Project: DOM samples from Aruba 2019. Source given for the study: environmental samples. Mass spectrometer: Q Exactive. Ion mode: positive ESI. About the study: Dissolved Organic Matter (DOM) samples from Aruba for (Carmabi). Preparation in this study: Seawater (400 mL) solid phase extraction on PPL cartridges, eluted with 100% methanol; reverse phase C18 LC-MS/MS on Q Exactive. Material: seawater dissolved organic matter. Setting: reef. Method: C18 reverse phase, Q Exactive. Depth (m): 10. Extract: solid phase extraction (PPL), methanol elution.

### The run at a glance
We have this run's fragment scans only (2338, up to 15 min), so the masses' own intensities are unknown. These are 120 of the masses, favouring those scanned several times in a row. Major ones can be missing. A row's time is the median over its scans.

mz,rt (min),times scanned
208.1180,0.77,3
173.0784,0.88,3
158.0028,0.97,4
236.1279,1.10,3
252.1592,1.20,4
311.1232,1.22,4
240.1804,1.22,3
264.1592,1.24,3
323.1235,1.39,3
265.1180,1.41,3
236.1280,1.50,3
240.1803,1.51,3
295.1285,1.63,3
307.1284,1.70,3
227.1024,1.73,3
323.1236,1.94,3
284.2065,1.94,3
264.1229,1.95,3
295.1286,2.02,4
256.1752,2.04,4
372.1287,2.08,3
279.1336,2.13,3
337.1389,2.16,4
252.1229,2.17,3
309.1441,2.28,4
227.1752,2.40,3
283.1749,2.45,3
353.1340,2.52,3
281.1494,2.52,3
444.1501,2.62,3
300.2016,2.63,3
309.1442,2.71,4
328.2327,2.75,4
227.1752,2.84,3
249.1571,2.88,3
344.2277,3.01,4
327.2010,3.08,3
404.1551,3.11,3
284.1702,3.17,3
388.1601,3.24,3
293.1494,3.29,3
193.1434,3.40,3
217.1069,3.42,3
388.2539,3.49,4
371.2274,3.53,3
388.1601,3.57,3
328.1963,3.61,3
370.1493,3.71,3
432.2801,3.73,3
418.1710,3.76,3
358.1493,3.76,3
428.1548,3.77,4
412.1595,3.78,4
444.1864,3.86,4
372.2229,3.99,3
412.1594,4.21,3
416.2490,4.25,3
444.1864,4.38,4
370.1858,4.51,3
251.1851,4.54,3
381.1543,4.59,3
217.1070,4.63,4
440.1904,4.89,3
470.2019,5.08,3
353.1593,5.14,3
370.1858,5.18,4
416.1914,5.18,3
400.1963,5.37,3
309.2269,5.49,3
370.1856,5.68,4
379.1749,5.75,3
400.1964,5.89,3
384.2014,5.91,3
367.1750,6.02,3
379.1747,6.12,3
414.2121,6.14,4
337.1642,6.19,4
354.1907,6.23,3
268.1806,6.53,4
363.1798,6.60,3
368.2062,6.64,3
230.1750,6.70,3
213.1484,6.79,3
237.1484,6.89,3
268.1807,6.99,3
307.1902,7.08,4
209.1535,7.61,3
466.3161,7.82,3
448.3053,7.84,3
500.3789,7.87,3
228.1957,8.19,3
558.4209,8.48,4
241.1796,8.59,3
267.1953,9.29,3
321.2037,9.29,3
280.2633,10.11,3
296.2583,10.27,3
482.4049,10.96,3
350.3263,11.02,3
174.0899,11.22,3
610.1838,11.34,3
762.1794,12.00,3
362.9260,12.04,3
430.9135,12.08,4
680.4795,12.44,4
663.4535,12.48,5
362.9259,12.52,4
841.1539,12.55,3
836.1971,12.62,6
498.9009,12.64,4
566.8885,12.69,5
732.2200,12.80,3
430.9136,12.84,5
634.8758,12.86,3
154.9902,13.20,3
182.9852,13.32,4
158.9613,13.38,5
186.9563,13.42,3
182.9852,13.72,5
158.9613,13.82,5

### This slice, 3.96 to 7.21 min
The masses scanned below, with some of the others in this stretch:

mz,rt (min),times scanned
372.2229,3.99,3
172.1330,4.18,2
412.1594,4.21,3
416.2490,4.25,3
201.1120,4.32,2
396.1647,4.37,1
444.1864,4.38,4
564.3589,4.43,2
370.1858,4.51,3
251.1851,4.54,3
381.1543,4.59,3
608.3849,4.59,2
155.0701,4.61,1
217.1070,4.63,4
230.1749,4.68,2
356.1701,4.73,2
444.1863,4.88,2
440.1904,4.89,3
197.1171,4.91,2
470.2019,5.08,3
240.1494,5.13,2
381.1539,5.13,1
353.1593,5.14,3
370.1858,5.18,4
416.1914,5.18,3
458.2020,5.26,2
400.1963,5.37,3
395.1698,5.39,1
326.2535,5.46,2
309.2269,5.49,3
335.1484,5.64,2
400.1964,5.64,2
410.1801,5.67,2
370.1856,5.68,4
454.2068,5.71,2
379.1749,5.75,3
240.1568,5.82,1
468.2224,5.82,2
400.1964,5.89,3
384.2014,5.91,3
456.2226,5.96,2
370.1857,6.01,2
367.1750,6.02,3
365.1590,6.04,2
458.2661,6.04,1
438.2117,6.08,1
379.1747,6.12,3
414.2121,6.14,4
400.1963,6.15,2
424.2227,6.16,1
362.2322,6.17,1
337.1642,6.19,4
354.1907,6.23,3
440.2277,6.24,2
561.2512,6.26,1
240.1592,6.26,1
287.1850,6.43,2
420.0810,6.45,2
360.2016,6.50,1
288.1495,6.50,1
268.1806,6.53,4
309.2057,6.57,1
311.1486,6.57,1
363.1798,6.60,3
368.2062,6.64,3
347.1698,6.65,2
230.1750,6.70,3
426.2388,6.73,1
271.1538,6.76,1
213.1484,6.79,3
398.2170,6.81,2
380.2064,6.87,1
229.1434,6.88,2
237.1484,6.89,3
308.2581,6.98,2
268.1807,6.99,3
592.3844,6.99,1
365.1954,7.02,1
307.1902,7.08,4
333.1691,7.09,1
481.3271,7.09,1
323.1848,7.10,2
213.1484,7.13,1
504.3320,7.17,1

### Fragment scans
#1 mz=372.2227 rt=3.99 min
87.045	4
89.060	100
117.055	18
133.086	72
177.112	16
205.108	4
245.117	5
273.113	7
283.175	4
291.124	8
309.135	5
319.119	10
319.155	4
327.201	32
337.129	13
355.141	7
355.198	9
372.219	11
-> Ion C15H34NO9+, likely [M+NH4]+ of C15H30O9; structure open.
Chance of each structure for C15H30O9 [M+NH4]+:
- O=C(O)CCOCCOCCOCCOCCOCCOCCO (0.11)
- O=COCCOCCOCCOCCOCCOCCOCCO (in silico) (0.10)
- none of these (0.79)

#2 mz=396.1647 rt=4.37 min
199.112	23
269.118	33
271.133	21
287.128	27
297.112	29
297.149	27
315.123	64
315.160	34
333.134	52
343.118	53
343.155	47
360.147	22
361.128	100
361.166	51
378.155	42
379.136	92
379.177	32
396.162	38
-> The ion is C19H26NO8+.

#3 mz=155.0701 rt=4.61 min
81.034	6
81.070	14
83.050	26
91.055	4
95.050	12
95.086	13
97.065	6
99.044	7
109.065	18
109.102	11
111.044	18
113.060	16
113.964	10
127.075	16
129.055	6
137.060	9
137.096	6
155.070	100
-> The ion is C8H11O3+. Possibly formed in the source.

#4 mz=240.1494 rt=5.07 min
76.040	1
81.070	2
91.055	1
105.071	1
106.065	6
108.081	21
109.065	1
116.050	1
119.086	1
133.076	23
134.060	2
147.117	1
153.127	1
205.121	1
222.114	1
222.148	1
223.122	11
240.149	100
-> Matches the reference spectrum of Ditolylguanidine. Formula C15H17N3, ion [M+H]+, structure Cc1ccccc1NC(=N)Nc1ccccc1C.

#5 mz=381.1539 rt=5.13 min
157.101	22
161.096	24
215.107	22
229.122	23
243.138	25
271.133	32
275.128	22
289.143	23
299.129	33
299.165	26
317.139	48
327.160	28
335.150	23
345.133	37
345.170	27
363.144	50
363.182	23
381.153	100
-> The ion is C19H25O8+.

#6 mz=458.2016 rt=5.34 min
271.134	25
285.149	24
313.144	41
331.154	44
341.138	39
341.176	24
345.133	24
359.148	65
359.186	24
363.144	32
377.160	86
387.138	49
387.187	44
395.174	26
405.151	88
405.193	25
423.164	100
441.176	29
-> Mass differences fit NH3 to 441.176. Ion C21H32NO10+, likely [M+NH4]+ of C21H28O10; structure open.

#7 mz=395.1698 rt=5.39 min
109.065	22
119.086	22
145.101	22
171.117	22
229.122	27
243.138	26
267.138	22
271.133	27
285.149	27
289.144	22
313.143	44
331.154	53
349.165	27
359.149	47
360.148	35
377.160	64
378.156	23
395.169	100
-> The ion is C20H27O8+.

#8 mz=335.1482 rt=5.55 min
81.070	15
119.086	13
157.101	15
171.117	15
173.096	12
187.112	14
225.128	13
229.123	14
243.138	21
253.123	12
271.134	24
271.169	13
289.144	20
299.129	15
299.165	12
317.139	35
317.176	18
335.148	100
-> The ion is C18H23O6+.

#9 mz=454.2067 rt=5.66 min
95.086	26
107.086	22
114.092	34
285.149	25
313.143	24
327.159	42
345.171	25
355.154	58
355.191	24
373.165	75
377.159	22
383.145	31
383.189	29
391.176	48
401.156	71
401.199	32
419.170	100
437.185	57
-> The ion is C22H32NO9+.

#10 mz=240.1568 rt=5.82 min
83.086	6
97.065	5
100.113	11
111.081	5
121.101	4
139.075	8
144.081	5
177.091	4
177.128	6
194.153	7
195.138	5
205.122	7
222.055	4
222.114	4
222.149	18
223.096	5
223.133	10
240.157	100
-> Small ions: 100.113 C6H14N+, 83.086 C6H11+. Formula: undetermined. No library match.

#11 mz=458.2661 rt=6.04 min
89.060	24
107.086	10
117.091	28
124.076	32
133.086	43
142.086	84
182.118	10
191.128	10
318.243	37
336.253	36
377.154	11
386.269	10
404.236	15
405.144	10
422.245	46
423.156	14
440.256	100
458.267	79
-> Formula only (level 4): C23H40NO6P, [M+H]+.

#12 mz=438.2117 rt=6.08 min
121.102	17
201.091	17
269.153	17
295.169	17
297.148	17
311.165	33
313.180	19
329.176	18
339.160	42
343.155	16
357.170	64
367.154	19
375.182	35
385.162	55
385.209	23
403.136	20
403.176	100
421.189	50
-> The ion is C22H32NO8+.

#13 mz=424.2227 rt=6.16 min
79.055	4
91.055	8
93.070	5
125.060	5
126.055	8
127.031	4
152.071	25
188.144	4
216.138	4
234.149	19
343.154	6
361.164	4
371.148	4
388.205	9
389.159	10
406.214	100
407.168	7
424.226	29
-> Level 4: C24H29N3O4 | [M+H]+.

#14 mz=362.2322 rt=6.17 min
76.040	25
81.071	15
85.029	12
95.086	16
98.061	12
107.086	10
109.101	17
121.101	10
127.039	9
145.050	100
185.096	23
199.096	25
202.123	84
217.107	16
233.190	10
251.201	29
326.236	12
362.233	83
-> The ion is C21H32NO4+.

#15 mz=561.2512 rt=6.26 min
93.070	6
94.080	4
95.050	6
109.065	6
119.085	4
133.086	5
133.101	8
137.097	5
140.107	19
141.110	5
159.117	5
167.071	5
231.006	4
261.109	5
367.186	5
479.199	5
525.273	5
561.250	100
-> Ion C24H42NaO13+, likely [M+Na]+ of C24H42O13; structure open. Likely class: Carboxylic acids and derivatives. This ion alone may not settle the call.

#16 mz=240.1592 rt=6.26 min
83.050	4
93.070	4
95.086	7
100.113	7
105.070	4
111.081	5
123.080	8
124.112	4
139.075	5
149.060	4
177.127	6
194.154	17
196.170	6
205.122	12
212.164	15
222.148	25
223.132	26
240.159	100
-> The ion is C13H22NO3+.

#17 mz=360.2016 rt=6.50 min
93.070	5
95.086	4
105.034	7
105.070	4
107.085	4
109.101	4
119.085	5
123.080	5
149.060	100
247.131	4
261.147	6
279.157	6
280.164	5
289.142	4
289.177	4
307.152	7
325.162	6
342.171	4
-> Ion formula probably C17H30NO7+.
Chance of each structure for C17H26O7 [M+NH4]+:
- OCc1ccc2c(c1)OCCOCCOCCOCCOCCO2 (0.14)
- none of these (0.86)

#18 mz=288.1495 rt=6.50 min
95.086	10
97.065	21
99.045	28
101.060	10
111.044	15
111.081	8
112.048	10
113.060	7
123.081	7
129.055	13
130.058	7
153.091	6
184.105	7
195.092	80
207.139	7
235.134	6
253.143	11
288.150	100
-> [M+H]+ of C19H17N3; best candidate, uncertain: C.I. Basic Red 9, N=C1C=CC(=C(c2ccc(N)cc2)c2ccc(N)cc2)C=C1.

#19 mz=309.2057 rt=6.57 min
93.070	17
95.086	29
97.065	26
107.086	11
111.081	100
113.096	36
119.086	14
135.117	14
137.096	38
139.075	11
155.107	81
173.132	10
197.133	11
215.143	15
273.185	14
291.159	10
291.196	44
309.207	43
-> The ion is C18H29O4+.

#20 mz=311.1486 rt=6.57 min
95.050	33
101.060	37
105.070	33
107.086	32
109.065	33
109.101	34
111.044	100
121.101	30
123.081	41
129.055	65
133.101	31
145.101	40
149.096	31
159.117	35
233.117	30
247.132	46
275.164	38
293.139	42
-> The ion is C16H23O6+.

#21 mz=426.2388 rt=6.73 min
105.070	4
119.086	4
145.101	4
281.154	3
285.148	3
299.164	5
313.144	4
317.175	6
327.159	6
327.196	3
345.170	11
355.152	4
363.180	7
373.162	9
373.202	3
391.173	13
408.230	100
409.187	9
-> Formula C24H31N3O4 ([M+H]+), rings plus double bonds: 11. No structure assigned.

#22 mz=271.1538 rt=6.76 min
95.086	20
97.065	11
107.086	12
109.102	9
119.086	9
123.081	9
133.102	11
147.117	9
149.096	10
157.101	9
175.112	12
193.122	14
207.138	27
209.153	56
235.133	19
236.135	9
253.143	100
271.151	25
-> Ion C14H23O5+, likely [M+H]+ of C14H22O5; structure open.

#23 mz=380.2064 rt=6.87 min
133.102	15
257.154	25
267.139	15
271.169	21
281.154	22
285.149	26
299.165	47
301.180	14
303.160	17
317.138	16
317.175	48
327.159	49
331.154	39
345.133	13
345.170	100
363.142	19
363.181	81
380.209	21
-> Ion C20H30NO6+, likely [M+NH4]+ of C20H26O6; structure open.

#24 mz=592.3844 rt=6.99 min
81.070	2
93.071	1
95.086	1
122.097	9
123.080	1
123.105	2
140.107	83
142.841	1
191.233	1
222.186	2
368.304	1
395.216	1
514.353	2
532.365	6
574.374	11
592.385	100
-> The ion is C33H54NO8+.

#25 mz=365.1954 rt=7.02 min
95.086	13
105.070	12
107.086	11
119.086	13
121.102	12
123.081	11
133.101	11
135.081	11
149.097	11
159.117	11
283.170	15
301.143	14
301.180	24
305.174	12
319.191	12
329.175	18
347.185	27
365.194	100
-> Ion C20H29O6+, likely [M+H]+ of C20H28O6; structure open.

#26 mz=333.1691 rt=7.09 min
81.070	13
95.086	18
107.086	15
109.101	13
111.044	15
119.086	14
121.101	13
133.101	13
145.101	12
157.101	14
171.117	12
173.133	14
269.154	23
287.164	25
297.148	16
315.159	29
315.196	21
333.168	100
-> The ion is C19H25O5+.

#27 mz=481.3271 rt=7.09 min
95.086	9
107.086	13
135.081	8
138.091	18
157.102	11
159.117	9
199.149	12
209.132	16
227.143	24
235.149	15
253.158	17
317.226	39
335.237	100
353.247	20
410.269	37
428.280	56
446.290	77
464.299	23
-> The ion is C26H45N2O6+. Likely class: Steroids and steroid derivatives.

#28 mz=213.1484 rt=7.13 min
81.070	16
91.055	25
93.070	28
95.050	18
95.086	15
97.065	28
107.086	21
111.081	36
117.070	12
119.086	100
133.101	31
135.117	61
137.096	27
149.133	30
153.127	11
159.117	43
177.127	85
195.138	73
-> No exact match. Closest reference: 12-hydroxyjasmonic acid, O=C(O)CC1CCC(=O)C1CC=CCCO ([M+H]+ 227.1278), shifted by -13.9793 (+H2 -O). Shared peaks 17, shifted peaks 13. Likely C12H20O3, observed as [M+H]+. The link is tentative.

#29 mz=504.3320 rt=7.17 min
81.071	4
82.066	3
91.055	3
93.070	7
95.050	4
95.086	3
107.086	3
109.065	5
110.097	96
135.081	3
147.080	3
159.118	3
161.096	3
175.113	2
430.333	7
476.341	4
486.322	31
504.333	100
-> The ion is C29H46NO6+.

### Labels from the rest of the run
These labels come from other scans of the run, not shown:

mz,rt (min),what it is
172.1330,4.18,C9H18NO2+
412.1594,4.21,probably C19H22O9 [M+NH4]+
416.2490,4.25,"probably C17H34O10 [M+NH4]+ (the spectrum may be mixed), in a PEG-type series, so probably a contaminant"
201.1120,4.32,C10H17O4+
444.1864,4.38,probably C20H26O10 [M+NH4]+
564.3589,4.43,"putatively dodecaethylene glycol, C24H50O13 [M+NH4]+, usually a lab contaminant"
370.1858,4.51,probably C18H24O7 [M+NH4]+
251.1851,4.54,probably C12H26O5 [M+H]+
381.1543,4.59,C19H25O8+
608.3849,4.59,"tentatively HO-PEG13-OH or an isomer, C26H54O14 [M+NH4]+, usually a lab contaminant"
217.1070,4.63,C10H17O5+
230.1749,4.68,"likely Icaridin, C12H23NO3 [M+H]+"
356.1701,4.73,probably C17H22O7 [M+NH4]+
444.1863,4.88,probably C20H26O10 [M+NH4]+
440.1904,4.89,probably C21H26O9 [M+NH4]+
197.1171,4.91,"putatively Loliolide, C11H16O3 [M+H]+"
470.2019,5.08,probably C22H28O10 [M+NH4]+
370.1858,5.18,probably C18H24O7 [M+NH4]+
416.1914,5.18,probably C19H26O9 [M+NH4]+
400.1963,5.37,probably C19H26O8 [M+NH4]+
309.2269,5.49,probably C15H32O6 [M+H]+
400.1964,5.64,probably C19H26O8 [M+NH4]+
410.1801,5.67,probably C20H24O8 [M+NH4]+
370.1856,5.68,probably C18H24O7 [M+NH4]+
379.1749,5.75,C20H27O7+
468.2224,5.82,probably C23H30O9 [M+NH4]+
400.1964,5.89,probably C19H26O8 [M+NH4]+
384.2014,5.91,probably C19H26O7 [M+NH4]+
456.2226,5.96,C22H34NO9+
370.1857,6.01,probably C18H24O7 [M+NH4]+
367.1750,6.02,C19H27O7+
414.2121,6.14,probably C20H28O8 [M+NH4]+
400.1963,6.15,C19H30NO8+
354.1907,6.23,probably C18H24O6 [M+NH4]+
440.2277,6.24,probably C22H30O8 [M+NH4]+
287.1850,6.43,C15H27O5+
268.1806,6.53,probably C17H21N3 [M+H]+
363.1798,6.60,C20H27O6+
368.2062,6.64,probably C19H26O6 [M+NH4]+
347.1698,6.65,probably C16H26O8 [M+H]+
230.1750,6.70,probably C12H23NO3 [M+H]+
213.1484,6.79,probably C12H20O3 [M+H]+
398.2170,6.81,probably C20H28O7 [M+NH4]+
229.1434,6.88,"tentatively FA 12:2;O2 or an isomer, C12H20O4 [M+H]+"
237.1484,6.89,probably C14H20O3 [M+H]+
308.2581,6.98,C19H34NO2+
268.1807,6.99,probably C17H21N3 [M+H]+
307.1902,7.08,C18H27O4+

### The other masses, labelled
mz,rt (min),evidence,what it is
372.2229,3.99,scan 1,"probably C15H30O9 [M+NH4]+, in a PEG-type series, so probably a contaminant"
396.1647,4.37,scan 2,C19H26NO8+
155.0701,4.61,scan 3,C8H11O3+
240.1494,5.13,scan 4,"putatively Ditolylguanidine, C15H17N3 [M+H]+, usually a lab contaminant"
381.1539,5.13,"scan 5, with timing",probably [M+H-H2O]+ of the molecule that gives 416.1914 (C19H26O9)
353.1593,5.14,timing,probably [M+H]+ of the molecule that gives 370.1858 (C18H24O7)
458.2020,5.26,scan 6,probably C21H28O10 [M+NH4]+
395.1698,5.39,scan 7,C20H27O8+
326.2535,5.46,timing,probably [M+NH4]+ of the molecule that gives 309.2269 (C15H32O6)
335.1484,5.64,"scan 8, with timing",probably [M+H-H2O]+ of the molecule that gives 370.1856 (C18H24O7)
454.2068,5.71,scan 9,C22H32NO9+
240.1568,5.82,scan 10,unknown
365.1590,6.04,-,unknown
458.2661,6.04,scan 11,probably C23H40NO6P [M+H]+
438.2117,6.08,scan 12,C22H32NO8+
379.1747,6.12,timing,probably [M+H-H2O]+ of the molecule that gives 414.2121 (C20H28O8)
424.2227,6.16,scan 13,probably C24H29N3O4 [M+H]+
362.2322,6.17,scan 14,C21H32NO4+
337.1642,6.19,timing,probably [M+H]+ of the molecule that gives 354.1907 (C18H24O6)
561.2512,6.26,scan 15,probably C24H42O13 [M+Na]+
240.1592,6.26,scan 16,C13H22NO3+
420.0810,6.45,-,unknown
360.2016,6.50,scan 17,tentatively C17H30NO7+
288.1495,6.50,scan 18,"tentatively C.I. Basic Red 9, C19H17N3 [M+H]+, usually a lab contaminant"
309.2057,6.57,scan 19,C18H29O4+
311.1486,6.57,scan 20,C16H23O6+
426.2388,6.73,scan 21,probably C24H31N3O4 [M+H]+
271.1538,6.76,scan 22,probably C14H22O5 [M+H]+
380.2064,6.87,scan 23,probably C20H26O6 [M+NH4]+
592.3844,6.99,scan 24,C33H54NO8+
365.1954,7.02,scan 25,probably C20H28O6 [M+H]+
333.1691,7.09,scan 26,C19H25O5+
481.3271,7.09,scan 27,C26H45N2O6+
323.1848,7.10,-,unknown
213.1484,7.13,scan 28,probably C12H20O3 [M+H]+
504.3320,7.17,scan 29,C29H46NO6+

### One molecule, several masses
- At 5.18 min, 2 masses probably come from one molecule, C18H24O7: 370.1858 [M+NH4]+ and 353.1593 [M+H]+.
- At 5.18 min, 2 masses probably come from one molecule, C19H26O9: 416.1914 [M+NH4]+ and 381.1539 [M+H-H2O]+.
- At 5.49 min, 2 masses probably come from one molecule, C15H32O6: 309.2269 [M+H]+ and 326.2535 [M+NH4]+.
- At 5.68 min, 2 masses probably come from one molecule, C18H24O7: 370.1856 [M+NH4]+ and 335.1484 [M+H-H2O]+.
- At 6.14 min, 2 masses probably come from one molecule, C20H28O8: 414.2121 [M+NH4]+ and 379.1747 [M+H-H2O]+.
- At 6.23 min, 2 masses probably come from one molecule, C18H24O6: 354.1907 [M+NH4]+ and 337.1642 [M+H]+.